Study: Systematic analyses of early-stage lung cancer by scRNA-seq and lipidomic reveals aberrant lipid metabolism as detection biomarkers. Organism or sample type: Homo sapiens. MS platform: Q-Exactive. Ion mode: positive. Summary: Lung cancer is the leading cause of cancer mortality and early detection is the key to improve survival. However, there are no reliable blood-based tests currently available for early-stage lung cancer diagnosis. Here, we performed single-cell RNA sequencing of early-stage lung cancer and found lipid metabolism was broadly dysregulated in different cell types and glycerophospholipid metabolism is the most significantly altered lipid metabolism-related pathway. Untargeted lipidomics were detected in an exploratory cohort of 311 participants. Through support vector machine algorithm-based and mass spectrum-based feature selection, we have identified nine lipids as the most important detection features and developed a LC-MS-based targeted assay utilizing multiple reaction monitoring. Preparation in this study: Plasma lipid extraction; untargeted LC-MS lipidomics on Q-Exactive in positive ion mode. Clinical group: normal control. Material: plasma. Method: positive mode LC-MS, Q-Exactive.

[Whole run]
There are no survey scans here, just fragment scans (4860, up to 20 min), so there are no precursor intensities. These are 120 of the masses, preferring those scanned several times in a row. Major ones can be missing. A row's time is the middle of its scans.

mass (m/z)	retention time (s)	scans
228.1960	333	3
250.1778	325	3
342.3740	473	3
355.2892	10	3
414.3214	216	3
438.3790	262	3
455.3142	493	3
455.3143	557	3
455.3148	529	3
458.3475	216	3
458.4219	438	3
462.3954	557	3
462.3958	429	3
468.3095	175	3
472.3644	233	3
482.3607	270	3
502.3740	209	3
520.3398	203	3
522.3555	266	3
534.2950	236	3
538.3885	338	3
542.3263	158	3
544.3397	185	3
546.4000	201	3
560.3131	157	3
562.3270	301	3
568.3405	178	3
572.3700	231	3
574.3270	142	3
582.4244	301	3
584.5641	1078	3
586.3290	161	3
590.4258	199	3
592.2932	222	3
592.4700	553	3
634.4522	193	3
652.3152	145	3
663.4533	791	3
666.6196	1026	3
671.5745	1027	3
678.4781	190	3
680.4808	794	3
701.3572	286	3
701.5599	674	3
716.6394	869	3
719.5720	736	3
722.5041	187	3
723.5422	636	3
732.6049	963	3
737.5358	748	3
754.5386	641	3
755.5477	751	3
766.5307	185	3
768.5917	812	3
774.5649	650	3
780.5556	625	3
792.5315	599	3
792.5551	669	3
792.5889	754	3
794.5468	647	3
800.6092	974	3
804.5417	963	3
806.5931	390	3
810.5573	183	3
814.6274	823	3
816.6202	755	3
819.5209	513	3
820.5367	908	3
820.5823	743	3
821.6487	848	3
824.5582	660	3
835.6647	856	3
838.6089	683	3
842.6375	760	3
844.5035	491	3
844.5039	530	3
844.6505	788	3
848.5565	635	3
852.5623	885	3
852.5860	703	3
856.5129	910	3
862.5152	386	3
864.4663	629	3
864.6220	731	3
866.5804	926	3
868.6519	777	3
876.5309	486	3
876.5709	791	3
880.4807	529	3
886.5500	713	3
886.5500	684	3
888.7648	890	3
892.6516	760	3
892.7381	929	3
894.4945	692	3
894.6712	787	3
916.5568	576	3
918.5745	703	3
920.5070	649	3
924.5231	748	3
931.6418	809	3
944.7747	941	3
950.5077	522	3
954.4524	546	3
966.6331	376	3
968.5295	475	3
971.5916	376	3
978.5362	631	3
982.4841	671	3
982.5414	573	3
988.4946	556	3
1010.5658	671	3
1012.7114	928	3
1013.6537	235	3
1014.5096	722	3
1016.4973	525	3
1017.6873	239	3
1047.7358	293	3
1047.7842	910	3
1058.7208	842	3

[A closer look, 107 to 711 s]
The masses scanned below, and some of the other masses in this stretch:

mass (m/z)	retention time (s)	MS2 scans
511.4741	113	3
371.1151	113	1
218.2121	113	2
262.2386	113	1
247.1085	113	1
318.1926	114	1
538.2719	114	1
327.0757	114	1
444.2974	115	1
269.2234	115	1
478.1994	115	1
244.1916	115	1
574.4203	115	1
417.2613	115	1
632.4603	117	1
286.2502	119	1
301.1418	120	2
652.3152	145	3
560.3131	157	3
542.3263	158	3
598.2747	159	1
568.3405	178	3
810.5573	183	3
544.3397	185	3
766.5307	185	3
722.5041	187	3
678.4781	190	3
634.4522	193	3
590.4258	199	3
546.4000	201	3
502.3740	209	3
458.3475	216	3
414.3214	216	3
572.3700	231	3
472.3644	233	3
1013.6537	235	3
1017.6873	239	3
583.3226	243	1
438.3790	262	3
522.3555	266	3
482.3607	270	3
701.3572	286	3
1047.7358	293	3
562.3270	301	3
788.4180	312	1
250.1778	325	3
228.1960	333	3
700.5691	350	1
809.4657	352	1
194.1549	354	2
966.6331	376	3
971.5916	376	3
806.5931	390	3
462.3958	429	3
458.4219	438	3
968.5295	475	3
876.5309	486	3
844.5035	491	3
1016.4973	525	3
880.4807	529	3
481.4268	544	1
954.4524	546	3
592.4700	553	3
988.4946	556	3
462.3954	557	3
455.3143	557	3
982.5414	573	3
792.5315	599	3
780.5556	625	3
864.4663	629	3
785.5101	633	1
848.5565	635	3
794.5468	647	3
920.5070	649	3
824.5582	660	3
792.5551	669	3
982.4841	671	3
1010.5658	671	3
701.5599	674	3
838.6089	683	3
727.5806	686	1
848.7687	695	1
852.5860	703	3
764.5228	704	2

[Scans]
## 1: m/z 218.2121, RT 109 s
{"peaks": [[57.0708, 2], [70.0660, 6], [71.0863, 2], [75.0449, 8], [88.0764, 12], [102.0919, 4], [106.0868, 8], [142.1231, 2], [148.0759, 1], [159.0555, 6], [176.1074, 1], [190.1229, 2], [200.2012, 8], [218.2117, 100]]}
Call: Likely formula C12H27NO2 ([M+H]+, ion C12H28NO2+). Confidence 0.90. Class: Organonitrogen compounds.
Fragment ions:
218.2117 C12H28NO2+ (precursor)
200.2012 C12H26NO+ loss of H2O
106.0868 C4H12NO2+
102.0919 C5H12NO+
88.0764 C4H10NO+
75.0449 C3H7O2+
71.0863 C5H11+
70.0660 C4H8N+
57.0708 C4H9+
Structure candidates for C12H27NO2 [M+H]+, most likely first:
2-[2-hydroxyethyl(octyl)amino]ethanol, CCCCCCCCN(CCO)CCO: 0.44
other: 0.56

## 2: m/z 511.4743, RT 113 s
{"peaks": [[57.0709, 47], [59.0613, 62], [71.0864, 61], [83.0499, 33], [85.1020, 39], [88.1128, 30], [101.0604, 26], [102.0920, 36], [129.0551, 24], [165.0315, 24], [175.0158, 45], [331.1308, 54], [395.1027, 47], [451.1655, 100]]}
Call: Best ion formula, uncertain: C32H63O4+. Much of the strong signal is not assigned to this ion.

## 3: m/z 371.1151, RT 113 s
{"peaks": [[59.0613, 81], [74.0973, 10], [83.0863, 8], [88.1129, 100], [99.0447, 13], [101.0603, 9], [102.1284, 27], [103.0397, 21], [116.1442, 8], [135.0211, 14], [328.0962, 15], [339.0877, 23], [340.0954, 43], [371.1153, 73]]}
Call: Small ions: 116.1442 C7H18N+, 103.0397 C4H7O3+, 102.1284 C6H16N+, 88.1129 C5H14N+, 83.0863 C6H11+, 74.0973 C4H12N+, 59.0613 C2H7N2+. No formula scored well. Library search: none.

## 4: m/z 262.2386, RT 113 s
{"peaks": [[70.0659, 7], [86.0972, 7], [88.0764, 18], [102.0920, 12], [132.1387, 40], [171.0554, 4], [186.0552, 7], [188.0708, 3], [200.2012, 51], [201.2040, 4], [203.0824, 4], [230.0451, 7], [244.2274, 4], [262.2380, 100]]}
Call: [M+H]+ of C14H31NO3; best candidate, uncertain: 2-[2-(2-hydroxyethoxy)ethyl-octylamino]ethanol, CCCCCCCCN(CCO)CCOCCO. Confidence 0.51.
Fragment ions:
262.2380 C14H32NO3+ (precursor)
244.2274 C14H30NO2+ loss of H2O
200.2012 C12H26NO+ loss of C2H6O2
132.1387 C7H18NO+
102.0920 C5H12NO+
88.0764 C4H10NO+
86.0972 C5H12N+
70.0659 C4H8N+
Structure candidates for C14H31NO3 [M+H]+, most likely first:
2-[2-(2-hydroxyethoxy)ethyl-octylamino]ethanol, CCCCCCCCN(CCO)CCOCCO: 0.51
other: 0.49

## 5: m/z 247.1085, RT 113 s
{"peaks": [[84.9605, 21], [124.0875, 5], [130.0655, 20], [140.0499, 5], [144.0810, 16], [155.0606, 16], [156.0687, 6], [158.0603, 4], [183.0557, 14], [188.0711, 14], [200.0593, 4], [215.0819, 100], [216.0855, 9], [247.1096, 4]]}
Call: Likely formula C13H14N2O3 ([M+H]+, ion C13H15N2O3+). Confidence 0.74.
Fragment ions:
247.1096 C13H15N2O3+ (precursor)
215.0819 C12H11N2O2+ loss of CH4O
188.0711 C11H10NO2+ loss of C2H5NO
183.0557 C11H7N2O+
158.0603 C10H8NO+ loss of C3H7NO2
155.0606 C10H7N2+ loss of C3H8O3
144.0810 C10H10N+
140.0499 C10H6N+
130.0655 C9H8N+

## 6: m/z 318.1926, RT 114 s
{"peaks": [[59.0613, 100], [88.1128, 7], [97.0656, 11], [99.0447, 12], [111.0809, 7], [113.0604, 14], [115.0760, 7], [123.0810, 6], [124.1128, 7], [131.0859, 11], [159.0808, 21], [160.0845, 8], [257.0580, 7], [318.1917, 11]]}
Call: Best ion formula, uncertain: C15H28NO6+. A better scan would help confirm this. Much of the strong signal is not assigned to this ion.

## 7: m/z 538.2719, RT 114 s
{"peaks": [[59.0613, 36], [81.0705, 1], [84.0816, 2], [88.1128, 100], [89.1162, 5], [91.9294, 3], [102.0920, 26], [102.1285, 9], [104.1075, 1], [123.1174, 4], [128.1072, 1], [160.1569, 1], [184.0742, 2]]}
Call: Small ions: 102.1285 C6H16N+, 88.1128 C5H14N+, 59.0613 C2H7N2+. No formula scored well. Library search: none.

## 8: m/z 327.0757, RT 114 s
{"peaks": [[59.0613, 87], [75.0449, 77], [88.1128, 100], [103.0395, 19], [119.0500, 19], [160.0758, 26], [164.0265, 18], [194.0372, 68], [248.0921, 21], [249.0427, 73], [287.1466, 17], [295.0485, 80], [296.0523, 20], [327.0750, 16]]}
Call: Likely formula C14H15ClN2O5 ([M+H]+, ion C14H16ClN2O5+). A better scan would help confirm this. Confidence 0.85.
Fragment ions:
327.0750 C14H16ClN2O5+ (precursor)
295.0485 C13H12ClN2O4+ loss of CH4O
249.0427 C12H10ClN2O2+ loss of C2H6O3
248.0921 C13H14NO4+ loss of CH2ClNO
194.0372 C10H9ClNO+
164.0265 C9H7ClN+
160.0758 C10H10NO+
119.0500 C8H7O+
103.0395 C4H7O3+
75.0449 C3H7O2+
59.0613 C2H7N2+

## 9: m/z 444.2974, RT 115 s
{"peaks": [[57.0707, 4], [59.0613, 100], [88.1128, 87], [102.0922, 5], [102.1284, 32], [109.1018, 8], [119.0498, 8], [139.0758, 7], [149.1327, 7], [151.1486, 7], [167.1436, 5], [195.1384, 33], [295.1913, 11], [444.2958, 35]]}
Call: Small ions: 109.1018 C8H13+, 102.1284 C6H16N+, 88.1128 C5H14N+, 59.0613 C2H7N2+. No formula scored well. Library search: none.

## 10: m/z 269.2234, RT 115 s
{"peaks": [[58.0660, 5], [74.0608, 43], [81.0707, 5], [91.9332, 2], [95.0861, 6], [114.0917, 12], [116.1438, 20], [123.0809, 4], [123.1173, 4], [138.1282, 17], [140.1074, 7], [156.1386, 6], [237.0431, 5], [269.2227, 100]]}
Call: Small ions: 123.1173 C9H15+, 116.1438 C7H18N+, 95.0861 C7H11+, 81.0707 C6H9+, 74.0608 C3H8NO+, 58.0660 C3H8N+. Candidate ion formulas, none certain: C15H29N2O2+, score 0.21. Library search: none.

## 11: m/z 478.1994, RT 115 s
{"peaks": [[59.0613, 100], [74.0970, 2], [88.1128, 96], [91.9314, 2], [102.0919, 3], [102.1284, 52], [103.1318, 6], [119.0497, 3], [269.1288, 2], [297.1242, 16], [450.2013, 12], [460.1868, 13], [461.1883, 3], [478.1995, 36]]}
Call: Best ion formula, uncertain: C26H28N3O6+. A better scan would help confirm this. Confidence 0.65.
Fragment ions:
478.1995 C26H28N3O6+ (precursor)
460.1868 C26H26N3O5+ loss of H2O
450.2013 C25H28N3O5+ loss of CO
297.1242 C17H17N2O3+
102.1284 C6H16N+
88.1128 C5H14N+
59.0613 C2H7N2+

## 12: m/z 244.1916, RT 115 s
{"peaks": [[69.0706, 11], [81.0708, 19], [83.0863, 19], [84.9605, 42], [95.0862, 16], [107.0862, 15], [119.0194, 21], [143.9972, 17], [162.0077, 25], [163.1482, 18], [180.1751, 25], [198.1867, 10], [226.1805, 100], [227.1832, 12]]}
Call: Likely formula C13H25NO3 ([M+H]+, ion C13H26NO3+). Confidence 0.82.
Fragment ions:
226.1805 C13H24NO2+ loss of H2O
198.1867 C12H24NO+ loss of CH2O2
180.1751 C12H22N+ loss of CH2O2 + H2O
163.1482 C12H19+
107.0862 C8H11+
95.0862 C7H11+
83.0863 C6H11+
81.0708 C6H9+
69.0706 C5H9+
Structure candidates for C13H25NO3 [M+H]+, most likely first:
N-Undecanoylglycine, CCCCCCCCCCC(=O)NCC(=O)O: 0.45
other: 0.55

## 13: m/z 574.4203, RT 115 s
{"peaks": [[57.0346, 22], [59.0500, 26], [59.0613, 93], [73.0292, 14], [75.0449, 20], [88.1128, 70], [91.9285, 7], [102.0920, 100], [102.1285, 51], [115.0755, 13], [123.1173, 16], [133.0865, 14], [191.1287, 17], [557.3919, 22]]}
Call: Candidate ion formulas, none certain: C33H56N3O5+, score 0.59. Assuming C33H56N3O5+: fragments: 191.1287 C9H19O4+, 123.1173 C9H15+, 115.0755 C6H11O2+, 102.1285 C6H16N+, 102.0920 C5H12NO+, 88.1128 C5H14N+, 75.0449 C3H7O2+, 73.0292 C3H5O2+, 59.0613 C2H7N2+, 59.0500 C3H7O+, 57.0346 C3H5O+. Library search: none.

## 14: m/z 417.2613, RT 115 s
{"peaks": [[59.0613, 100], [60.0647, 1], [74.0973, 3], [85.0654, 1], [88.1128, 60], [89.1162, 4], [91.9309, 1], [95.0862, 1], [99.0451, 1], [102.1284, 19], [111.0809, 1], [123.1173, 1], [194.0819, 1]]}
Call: Small ions: 102.1284 C6H16N+, 88.1128 C5H14N+, 59.0613 C2H7N2+. Candidate ion formulas, none certain: C20H37N2O7+, score 0.09. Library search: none.

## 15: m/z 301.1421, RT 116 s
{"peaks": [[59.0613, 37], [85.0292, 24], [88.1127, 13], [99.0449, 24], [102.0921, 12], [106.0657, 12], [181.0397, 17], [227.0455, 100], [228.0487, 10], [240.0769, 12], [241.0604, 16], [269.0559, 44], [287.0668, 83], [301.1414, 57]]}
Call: Best ion formula, uncertain: C13H21N2O6+. This spectrum alone may not be enough to confirm it. Confidence 0.54.
Fragment ions:
301.1414 C13H21N2O6+ (precursor)
106.0657 C7H8N+
102.0921 C5H12NO+
99.0449 C5H7O2+
88.1127 C5H14N+
85.0292 C4H5O2+
59.0613 C2H7N2+

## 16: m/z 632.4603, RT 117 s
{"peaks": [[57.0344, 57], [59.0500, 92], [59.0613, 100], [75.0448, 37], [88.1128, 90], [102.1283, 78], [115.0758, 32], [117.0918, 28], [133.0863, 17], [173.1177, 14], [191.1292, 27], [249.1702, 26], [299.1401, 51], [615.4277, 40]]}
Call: Small ions: 102.1283 C6H16N+, 88.1128 C5H14N+, 75.0448 C3H7O2+, 59.0613 C2H7N2+, 59.0500 C3H7O+, 57.0344 C3H5O+. No formula scored well. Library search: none.

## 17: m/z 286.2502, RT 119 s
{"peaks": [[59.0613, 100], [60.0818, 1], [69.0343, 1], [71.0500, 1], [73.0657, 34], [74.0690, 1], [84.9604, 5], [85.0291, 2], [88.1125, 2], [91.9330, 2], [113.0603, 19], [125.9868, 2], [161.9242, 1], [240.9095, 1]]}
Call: Small ions: 59.0613 C2H7N2+. Candidate ion formulas, none certain: C15H32N3O2+, score 0.10. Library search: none.

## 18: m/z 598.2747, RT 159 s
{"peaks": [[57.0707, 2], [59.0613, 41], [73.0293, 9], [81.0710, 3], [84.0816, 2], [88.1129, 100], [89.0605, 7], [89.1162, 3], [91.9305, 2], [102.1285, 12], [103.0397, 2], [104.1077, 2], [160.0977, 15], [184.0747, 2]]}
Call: Small ions: 102.1285 C6H16N+, 89.0605 C4H9O2+, 88.1129 C5H14N+, 73.0293 C3H5O2+, 59.0613 C2H7N2+. No formula scored well. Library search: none.

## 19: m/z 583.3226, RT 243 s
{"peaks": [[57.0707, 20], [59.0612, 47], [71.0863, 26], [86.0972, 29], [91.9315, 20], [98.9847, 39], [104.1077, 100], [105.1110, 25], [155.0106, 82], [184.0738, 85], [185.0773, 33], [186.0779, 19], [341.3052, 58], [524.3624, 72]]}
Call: Small ions: 104.1077 C5H14NO+, 86.0972 C5H12N+, 71.0863 C5H11+, 59.0612 C2H7N2+, 57.0707 C4H9+. Possible markers: 104.1077 (choline). No formula scored well. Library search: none.

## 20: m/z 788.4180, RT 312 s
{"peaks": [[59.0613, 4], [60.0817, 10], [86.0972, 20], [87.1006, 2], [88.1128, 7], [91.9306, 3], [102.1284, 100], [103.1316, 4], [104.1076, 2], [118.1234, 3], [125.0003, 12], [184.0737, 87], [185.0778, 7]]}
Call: Small ions: 102.1284 C6H16N+, 88.1128 C5H14N+, 86.0972 C5H12N+, 60.0817 C3H10N+. No formula scored well. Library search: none.

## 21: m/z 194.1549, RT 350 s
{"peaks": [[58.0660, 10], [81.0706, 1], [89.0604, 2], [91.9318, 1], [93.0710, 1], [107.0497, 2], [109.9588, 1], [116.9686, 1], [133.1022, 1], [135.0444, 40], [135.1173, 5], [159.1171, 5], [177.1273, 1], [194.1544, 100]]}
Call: Likely formula C12H19NO ([M+H]+, ion C12H20NO+).

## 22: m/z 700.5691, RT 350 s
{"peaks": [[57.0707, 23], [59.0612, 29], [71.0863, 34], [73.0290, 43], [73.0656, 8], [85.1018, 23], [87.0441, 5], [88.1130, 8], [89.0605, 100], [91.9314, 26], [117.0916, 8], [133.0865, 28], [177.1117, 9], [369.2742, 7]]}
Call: Small ions: 89.0605 C4H9O2+, 88.1130 C5H14N+, 87.0441 C4H7O2+, 85.1018 C6H13+, 73.0290 C3H5O2+, 71.0863 C5H11+, 59.0612 C2H7N2+, 57.0707 C4H9+. Possible markers: 89.0605 (polyethylene glycol unit). No formula scored well. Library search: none.

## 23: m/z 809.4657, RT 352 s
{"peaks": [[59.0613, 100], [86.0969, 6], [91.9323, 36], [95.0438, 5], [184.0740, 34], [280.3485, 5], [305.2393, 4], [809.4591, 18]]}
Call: Small ions: 86.0969 C5H12N+, 59.0613 C2H7N2+. No formula scored well. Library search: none.

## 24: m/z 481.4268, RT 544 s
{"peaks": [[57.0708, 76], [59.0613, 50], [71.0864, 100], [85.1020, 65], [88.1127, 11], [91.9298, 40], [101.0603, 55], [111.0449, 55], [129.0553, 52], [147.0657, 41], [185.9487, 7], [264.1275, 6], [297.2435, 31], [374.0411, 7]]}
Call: Small ions: 88.1127 C5H14N+, 85.1020 C6H13+, 71.0864 C5H11+, 59.0613 C2H7N2+, 57.0708 C4H9+. No formula scored well. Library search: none.

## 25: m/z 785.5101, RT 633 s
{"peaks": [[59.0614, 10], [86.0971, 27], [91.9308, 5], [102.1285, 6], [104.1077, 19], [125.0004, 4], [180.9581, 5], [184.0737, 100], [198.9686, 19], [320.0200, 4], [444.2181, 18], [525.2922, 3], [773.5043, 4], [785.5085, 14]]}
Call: Small ions: 104.1077 C5H14NO+, 102.1285 C6H16N+, 86.0971 C5H12N+, 59.0614 C2H7N2+. Possible markers: 104.1077 (choline). No formula scored well. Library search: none.

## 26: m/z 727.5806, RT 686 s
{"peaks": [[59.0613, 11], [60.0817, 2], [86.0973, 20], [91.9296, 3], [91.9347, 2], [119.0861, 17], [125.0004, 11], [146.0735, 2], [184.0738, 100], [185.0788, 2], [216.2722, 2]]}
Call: Likely formula C41H79N2O6P ([M+H]+, ion C41H80N2O6P+). Confidence 0.98. Class: Sphingolipids.
Fragment ions:
184.0738 C5H15NO4P+
125.0004 C2H6O4P+
119.0861 C9H11+
86.0973 C5H12N+
59.0613 C2H7N2+

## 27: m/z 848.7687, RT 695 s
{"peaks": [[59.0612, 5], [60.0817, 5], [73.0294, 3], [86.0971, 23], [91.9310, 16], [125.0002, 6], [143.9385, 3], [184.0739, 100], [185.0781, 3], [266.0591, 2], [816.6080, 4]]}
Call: Small ions: 86.0971 C5H12N+, 60.0817 C3H10N+. No formula scored well. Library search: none.

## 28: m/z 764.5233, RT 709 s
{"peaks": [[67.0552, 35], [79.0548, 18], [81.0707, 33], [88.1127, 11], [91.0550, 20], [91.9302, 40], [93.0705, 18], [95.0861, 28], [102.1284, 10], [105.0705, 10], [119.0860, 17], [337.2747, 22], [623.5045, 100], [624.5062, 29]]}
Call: Level 3: PE 38:6 | C43H74NO8P | [M+H]+. Only the total of carbons and double bonds is known.
Fragment ions:
337.2747 C21H37O3+
119.0860 C9H11+
105.0705 C8H9+
102.1284 C6H16N+
95.0861 C7H11+
93.0705 C7H9+
91.0550 C7H7+
88.1127 C5H14N+
81.0707 C6H9+
79.0548 C6H7+
67.0552 C5H7+

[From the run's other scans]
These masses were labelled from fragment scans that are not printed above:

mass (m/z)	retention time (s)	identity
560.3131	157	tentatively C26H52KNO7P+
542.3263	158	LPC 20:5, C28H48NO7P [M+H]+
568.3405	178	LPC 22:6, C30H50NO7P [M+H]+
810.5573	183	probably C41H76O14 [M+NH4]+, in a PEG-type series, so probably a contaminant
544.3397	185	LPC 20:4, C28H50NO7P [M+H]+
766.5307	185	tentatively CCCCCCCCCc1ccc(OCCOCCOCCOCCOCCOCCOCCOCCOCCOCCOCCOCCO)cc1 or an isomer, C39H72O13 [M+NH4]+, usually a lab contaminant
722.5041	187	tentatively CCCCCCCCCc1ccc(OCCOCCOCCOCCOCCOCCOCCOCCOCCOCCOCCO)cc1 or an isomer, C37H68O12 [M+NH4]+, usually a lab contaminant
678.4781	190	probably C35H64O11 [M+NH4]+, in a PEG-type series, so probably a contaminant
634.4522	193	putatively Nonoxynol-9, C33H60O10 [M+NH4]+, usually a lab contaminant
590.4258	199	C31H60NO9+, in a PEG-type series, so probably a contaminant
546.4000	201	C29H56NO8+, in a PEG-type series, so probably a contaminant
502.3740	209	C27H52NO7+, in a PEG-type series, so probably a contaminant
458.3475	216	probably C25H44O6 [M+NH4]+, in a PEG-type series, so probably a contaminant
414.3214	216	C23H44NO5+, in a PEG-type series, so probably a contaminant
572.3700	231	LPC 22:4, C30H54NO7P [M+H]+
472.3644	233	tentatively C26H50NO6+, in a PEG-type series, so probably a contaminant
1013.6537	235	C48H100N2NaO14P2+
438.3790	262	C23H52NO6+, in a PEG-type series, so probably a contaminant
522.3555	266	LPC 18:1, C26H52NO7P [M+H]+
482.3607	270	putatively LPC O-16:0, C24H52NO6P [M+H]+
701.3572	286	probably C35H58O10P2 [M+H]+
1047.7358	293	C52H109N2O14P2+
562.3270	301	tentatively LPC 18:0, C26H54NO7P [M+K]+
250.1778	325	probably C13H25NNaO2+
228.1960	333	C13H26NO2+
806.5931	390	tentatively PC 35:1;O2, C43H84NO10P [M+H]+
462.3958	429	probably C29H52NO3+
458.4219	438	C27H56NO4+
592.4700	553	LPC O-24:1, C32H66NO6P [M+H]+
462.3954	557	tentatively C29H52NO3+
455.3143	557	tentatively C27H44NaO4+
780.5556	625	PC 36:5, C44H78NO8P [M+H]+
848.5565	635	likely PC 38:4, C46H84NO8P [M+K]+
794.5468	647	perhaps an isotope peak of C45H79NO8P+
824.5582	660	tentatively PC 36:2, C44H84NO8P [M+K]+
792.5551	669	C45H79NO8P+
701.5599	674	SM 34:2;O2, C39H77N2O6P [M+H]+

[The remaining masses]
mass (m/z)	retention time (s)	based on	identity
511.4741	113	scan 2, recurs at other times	tentatively C32H63O4+ (the spectrum may be mixed) (perhaps background, or a peak's tail)
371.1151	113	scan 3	unassigned
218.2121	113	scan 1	probably C12H27NO2 [M+H]+
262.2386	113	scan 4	tentatively 2-[2-(2-hydroxyethoxy)ethyl-octylamino]ethanol, C14H31NO3 [M+H]+, usually a lab contaminant
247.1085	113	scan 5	probably C13H14N2O3 [M+H]+
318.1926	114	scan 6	tentatively C15H28NO6+ (the spectrum may be mixed)
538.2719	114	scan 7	unassigned
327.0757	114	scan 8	probably C14H15ClN2O5 [M+H]+
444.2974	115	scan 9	unassigned
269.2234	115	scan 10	unassigned
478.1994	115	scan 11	tentatively C26H28N3O6+
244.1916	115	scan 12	probably C13H25NO3 [M+H]+
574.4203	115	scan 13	unassigned
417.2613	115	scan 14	unassigned
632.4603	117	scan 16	unassigned
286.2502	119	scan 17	unassigned
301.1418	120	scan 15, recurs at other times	tentatively C13H21N2O6+ (perhaps background, or a peak's tail)
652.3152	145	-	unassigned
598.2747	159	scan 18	unassigned
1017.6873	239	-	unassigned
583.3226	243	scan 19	unassigned
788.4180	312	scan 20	unassigned
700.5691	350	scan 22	unassigned
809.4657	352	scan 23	unassigned
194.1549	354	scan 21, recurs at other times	probably C12H19NO [M+H]+ (perhaps background, or a peak's tail)
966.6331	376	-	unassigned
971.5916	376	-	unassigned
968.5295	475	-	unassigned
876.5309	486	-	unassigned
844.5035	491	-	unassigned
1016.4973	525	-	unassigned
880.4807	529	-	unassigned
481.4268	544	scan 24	unassigned
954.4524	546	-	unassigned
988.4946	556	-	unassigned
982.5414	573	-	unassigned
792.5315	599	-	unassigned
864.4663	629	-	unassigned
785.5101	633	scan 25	unassigned
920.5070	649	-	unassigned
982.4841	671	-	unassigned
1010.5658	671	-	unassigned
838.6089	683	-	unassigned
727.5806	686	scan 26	probably C41H79N2O6P [M+H]+
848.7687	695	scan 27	unassigned
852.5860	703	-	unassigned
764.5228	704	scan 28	PE 38:6, C43H74NO8P [M+H]+